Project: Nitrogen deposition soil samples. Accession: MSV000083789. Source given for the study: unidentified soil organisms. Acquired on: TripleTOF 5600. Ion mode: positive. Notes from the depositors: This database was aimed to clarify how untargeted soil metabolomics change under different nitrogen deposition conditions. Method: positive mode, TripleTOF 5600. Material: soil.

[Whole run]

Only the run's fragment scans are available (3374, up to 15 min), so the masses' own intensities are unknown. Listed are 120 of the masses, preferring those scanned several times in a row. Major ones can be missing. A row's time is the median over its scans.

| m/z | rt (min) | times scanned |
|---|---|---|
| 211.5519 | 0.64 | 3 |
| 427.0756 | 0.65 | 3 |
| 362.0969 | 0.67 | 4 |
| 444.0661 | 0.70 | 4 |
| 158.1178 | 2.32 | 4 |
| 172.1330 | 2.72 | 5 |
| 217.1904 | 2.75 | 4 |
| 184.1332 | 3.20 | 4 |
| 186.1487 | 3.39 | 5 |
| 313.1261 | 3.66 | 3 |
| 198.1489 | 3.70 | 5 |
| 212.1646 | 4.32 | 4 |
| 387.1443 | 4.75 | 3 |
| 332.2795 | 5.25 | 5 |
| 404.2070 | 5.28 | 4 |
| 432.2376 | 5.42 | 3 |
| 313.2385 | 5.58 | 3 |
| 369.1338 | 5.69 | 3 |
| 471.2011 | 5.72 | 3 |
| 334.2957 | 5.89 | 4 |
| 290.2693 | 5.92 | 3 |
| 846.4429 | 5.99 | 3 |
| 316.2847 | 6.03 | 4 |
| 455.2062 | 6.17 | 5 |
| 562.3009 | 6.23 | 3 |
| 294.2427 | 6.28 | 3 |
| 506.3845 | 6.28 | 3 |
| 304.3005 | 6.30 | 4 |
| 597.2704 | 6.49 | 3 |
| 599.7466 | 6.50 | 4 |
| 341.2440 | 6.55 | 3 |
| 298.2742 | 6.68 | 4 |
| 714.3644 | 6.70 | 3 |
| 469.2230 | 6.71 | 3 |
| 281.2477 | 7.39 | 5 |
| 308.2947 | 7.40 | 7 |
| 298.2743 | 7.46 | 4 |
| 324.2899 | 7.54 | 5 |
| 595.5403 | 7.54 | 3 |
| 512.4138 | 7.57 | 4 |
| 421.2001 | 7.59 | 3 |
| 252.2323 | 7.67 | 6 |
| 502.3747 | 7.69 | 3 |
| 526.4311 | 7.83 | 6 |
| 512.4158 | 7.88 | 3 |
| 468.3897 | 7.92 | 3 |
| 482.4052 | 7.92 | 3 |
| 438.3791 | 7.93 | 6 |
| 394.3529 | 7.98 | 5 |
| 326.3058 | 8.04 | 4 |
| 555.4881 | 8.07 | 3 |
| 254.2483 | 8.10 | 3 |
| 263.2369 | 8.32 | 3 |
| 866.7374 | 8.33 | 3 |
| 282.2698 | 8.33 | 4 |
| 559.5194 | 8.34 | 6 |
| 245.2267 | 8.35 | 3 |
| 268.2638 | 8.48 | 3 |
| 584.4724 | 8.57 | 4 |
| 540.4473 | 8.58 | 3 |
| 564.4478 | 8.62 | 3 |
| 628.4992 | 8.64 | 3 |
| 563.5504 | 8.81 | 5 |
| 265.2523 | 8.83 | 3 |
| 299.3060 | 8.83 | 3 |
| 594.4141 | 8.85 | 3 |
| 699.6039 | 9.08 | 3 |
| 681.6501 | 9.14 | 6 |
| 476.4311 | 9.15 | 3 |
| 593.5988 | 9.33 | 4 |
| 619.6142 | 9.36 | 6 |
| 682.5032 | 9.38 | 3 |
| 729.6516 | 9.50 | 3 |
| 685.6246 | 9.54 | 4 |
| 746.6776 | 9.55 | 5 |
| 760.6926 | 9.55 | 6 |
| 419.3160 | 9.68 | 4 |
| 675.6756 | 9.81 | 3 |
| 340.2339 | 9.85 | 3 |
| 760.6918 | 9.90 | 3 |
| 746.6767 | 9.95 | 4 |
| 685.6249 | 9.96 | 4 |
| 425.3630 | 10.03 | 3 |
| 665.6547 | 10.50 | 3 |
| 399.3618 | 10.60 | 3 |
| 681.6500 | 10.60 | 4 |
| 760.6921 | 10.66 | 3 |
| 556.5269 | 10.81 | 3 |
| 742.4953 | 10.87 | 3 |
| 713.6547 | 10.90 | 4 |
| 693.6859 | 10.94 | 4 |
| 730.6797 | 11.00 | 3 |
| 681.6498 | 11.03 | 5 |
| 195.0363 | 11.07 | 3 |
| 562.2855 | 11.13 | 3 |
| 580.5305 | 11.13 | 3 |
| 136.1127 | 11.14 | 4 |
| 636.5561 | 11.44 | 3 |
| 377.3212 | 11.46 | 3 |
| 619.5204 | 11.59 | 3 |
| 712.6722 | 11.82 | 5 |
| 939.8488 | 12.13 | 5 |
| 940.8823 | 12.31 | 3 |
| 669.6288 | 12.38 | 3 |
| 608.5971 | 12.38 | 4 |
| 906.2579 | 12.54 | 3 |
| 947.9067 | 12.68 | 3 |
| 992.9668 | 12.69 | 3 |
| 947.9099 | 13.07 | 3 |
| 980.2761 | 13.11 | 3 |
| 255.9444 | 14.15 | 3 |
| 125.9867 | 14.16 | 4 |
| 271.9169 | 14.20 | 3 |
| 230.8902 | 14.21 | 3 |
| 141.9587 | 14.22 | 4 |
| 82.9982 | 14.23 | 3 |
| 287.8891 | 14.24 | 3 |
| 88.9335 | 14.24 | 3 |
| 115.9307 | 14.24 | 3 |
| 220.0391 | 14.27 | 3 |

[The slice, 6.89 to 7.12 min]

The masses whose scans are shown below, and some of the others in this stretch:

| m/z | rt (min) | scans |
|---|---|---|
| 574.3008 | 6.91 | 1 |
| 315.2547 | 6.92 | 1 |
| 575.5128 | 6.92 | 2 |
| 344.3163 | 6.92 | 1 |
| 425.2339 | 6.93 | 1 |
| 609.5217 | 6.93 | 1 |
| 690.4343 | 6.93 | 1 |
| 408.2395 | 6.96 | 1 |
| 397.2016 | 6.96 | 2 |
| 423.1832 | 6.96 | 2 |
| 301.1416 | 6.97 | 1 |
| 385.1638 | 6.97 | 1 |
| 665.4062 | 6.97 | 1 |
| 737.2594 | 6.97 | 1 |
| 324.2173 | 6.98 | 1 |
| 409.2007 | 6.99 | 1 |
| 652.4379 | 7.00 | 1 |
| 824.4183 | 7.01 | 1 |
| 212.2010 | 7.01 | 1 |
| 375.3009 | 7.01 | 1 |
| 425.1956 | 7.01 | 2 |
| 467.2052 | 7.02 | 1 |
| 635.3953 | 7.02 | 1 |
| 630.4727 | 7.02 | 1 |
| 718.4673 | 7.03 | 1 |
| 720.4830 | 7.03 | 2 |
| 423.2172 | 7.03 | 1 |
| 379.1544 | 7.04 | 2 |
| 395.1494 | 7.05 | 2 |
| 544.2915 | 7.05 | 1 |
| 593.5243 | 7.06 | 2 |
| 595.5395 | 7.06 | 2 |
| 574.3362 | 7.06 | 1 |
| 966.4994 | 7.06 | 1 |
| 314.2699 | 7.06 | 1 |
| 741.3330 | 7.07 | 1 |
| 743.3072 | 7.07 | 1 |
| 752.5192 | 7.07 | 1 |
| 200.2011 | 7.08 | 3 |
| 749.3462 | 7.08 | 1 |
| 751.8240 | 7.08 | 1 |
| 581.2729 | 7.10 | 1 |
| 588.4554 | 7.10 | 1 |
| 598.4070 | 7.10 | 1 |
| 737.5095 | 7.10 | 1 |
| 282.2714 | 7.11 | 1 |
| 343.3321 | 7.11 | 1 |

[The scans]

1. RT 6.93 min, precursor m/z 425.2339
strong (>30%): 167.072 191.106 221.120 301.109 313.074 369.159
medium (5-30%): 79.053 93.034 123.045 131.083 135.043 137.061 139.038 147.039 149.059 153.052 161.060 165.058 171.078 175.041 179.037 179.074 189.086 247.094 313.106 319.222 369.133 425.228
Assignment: Fragment formulas: 301.109 C17H17O5+, 191.106 C12H15O2+, 167.072 C9H11O3+, 135.043 C8H7O2+. Tentatively Licoricidin, COc1c(CC=C(C)C)c(O)cc2c1CC(c1ccc(O)c(CC=C(C)C)c1O)CO2 (C26H32O5, [M+H]+). Confidence 0.58. Class: Isoflavonoids.
Chance of each structure for C26H32O5 [M+H]+:
Licoricidin, COc1c(CC=C(C)C)c(O)cc2c1CC(c1ccc(O)c(CC=C(C)C)c1O)CO2 (58%)
COc1c2c(cc3c1CCC(C)(C)O3)OCC(c1ccc3c(c1O)CCC(C)(C)O3)C2 (6%)
COc1ccc(C2COc3c(ccc(O)c3CC=C(C)CCC=C(C)C)C2)c(O)c1O (4%)
Kanzonol H, COc1c2c(cc3c1CCC(C)(C)O3)OCC(c1ccc(O)c(CC=C(C)C)c1O)C2 (3%)
none of these (29%)

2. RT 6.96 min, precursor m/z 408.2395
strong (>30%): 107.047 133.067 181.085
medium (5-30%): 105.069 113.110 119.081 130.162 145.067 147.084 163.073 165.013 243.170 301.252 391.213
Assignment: Neutral losses: NH3 to 391.213. Composition C22H34NO6+; not identified further. This scan alone may not settle the call.

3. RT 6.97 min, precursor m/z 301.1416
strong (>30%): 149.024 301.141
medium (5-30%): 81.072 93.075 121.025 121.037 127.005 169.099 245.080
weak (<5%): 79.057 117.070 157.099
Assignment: Neutral losses: C4H8 to 245.080. Tentatively Dibutyl phthalate, CCCCOC(=O)c1ccccc1C(=O)OCCCC or a related isomer (C16H22O4, [M+Na]+). Confidence 0.61. Class: Benzene and substituted derivatives. This scan alone may not settle the call.
Chance of each structure for C16H22O4 [M+Na]+:
Dibutyl phthalate, CCCCOC(=O)c1ccccc1C(=O)OCCCC (29%)
Diisobutyl phthalate, CC(C)COC(=O)c1ccccc1C(=O)OCC(C)C (9%)
2-Methyl butyl propyl phthalate, CCCOC(=O)c1ccccc1C(=O)OCC(C)CC (3%)
Dibutyl terephthalate, CCCCOC(=O)c1ccc(C(=O)OCCCC)cc1 (3%)
Butyl isobutyl phthalate, CCCCOC(=O)c1ccccc1C(=O)OCC(C)C (3%)
none of these (53%)

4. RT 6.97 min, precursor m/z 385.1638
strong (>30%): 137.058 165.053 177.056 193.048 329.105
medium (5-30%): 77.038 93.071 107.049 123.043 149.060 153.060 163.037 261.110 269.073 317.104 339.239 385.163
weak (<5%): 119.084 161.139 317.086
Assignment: Composition C22H25O6+; not identified further. Confidence 1.00. Class: Isoflavonoids.

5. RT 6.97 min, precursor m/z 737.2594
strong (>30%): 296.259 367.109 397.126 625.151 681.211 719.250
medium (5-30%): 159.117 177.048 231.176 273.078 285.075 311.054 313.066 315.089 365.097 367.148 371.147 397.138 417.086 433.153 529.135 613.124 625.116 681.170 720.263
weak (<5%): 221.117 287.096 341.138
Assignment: Neutral losses: H2O to 719.250. Formula candidates: C30H45N2O19+ 0.11.

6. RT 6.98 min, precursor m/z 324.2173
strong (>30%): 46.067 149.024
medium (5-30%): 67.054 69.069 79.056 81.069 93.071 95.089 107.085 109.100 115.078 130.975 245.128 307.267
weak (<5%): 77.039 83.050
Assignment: Best ion formula, uncertain: C18H30NO4+. Much of the strong signal is not assigned to this ion.

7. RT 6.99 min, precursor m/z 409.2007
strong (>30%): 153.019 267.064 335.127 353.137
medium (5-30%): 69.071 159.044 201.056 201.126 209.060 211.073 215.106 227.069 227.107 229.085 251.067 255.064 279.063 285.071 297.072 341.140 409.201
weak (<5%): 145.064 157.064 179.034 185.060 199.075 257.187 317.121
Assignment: Neutral losses: C4H8 to 353.137. Peaks explained: 353.137 C21H21O5+, 335.127 C21H19O4+, 279.063 C17H11O4+, 267.064 C16H11O4+, 255.064 C15H11O4+, 153.019 C7H5O4+. Tentatively Abyssinone V, CC(C)=CCc1cc(C2CC(=O)c3c(O)cc(O)cc3O2)cc(CC=C(C)C)c1O or a related isomer (C25H28O5, [M+H]+). Confidence 0.50.
Chance of each structure for C25H28O5 [M+H]+:
Abyssinone V, CC(C)=CCc1cc(C2CC(=O)c3c(O)cc(O)cc3O2)cc(CC=C(C)C)c1O (36%)
CC(C)=CCc1cc(C2CC(=O)c3c(O)cc(O)cc3O2)cc2c1OC(C)(C)CC2 (5%)
none of these (59%)

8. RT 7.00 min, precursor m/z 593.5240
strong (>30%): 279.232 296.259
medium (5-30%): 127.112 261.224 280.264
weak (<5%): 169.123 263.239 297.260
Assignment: Formula candidates: C36H69N2O4+ 0.45.

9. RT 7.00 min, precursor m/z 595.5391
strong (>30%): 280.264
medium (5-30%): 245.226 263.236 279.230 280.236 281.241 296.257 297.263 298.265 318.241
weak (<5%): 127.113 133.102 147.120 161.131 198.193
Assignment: Best ion formula, uncertain: C36H71N2O4+. Confidence 0.65.

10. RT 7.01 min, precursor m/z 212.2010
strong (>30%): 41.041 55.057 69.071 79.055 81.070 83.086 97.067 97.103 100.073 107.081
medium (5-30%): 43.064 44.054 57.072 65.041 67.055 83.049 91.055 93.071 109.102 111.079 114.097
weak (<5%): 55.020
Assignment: Composition C13H26NO+; not identified further. This scan alone may not settle the call. Much of the strong signal is not assigned to this ion.

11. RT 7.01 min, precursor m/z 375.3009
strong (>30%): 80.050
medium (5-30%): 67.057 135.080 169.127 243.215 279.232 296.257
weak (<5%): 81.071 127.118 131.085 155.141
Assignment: Assigned ions: 296.257 C18H34NO2+, 279.232 C18H31O2+, 135.080 C9H11O+, 80.050 C5H6N+. Ion C23H39N2O2+, likely [M+H]+ of C23H38N2O2; structure open. Confidence 0.77.

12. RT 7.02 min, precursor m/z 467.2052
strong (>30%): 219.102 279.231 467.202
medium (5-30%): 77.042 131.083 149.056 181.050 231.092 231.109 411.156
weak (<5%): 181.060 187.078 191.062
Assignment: Best ion formula, uncertain: C27H31O7+. This scan alone may not settle the call. Confidence 0.79.

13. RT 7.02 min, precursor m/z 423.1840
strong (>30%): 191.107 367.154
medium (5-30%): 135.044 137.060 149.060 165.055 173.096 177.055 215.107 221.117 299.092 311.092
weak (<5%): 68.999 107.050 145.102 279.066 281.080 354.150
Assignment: Formula candidates: C25H28ClN2O2+ 0.19.

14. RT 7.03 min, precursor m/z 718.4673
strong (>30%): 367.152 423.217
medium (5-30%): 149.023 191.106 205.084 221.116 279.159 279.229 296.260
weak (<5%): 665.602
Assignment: Formula candidates: C44H64NO7+ 0.11.

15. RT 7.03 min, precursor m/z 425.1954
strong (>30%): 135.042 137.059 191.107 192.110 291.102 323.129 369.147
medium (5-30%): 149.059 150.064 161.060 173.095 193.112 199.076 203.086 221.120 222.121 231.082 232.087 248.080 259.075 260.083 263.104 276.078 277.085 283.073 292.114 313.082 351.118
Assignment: Best ion formula, uncertain: C25H29O6+. Confidence 0.59.

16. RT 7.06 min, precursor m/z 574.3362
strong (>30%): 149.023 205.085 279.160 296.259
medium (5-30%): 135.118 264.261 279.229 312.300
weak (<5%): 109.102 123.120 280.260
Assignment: Best ion formula, uncertain: C32H48NO8+. This ion alone may not settle the call. Confidence 0.73.

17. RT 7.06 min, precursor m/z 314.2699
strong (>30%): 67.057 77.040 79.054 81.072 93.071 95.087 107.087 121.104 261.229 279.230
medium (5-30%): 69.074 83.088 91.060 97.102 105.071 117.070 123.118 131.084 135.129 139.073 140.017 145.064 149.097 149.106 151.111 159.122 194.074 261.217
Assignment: Best ion formula, uncertain: C18H36NO3+. Confidence 0.83.

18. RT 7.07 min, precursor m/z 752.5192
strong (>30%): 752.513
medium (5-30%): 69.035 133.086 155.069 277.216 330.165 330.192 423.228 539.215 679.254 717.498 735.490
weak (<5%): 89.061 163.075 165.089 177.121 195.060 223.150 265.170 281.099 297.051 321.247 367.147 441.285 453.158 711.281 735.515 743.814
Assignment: Neutral losses: NH3 to 735.490. Fragments with one fitting formula: 89.061 C4H9O2+, 69.035 C4H5O+.

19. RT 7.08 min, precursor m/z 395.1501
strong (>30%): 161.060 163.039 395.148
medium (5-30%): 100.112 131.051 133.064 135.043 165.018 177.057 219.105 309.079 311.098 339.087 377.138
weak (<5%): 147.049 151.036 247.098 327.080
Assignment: Neutral losses: C4H8 to 339.087. Ion C23H23O6+, likely [M+H]+ of C23H22O6; structure open. Confidence 0.71.

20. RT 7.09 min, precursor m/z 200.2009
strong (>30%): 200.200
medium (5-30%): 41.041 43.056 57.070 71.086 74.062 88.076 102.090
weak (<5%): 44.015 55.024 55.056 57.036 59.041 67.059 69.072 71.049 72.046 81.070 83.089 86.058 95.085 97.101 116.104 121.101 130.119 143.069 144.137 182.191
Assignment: Neutral losses: H2O to 182.191, C4H8 to 144.137. Fragment formulas: 102.090 C5H12NO+, 88.076 C4H10NO+, 71.086 C5H11+, 57.070 C4H9+. Tentatively Dodecanamide, CCCCCCCCCCCC(N)=O or a related isomer (C12H25NO, [M+H]+). Confidence 0.61.

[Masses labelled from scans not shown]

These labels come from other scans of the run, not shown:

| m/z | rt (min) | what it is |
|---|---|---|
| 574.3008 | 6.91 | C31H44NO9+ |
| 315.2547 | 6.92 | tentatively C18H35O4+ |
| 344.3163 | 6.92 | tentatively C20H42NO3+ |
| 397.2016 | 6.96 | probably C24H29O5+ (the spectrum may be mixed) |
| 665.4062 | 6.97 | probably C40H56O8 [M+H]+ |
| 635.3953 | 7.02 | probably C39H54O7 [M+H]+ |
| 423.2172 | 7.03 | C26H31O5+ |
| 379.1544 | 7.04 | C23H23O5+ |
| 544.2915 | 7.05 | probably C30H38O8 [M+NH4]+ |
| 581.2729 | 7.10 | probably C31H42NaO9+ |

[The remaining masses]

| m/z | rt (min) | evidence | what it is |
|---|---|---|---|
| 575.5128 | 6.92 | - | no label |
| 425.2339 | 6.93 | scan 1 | tentatively Licoricidin, C26H32O5 [M+H]+ |
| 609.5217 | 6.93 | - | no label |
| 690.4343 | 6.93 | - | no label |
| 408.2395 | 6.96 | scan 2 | probably C22H34NO6+ |
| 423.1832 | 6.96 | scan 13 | no label |
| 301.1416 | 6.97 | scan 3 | tentatively Dibutyl phthalate or an isomer, C16H22O4 [M+Na]+, usually a lab contaminant |
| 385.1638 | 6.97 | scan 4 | C22H25O6+ |
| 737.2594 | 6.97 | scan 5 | no label |
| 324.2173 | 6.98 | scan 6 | tentatively C18H30NO4+ (the spectrum may be mixed) |
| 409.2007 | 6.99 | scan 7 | tentatively Abyssinone V or an isomer, C25H28O5 [M+H]+ |
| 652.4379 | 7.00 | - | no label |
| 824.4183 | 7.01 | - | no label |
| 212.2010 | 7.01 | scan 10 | probably C13H26NO+ (the spectrum may be mixed) |
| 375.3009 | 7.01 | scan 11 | probably C23H38N2O2 [M+H]+ |
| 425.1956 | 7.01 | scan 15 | tentatively C25H29O6+ |
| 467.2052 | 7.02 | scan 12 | tentatively C27H31O7+ |
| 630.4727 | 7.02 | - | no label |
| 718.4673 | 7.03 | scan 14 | no label |
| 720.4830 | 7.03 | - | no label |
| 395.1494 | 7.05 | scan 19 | probably C23H22O6 [M+H]+ |
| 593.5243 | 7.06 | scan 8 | no label |
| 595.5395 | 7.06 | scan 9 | tentatively C36H71N2O4+ |
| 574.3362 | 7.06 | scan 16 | tentatively C32H48NO8+ |
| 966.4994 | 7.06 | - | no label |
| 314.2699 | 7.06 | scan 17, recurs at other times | tentatively C18H36NO3+ (perhaps background, or a peak's tail) |
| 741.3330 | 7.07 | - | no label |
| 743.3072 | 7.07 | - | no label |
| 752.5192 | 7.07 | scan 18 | no label |
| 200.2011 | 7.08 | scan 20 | tentatively Dodecanamide or an isomer, C12H25NO [M+H]+, usually a lab contaminant |
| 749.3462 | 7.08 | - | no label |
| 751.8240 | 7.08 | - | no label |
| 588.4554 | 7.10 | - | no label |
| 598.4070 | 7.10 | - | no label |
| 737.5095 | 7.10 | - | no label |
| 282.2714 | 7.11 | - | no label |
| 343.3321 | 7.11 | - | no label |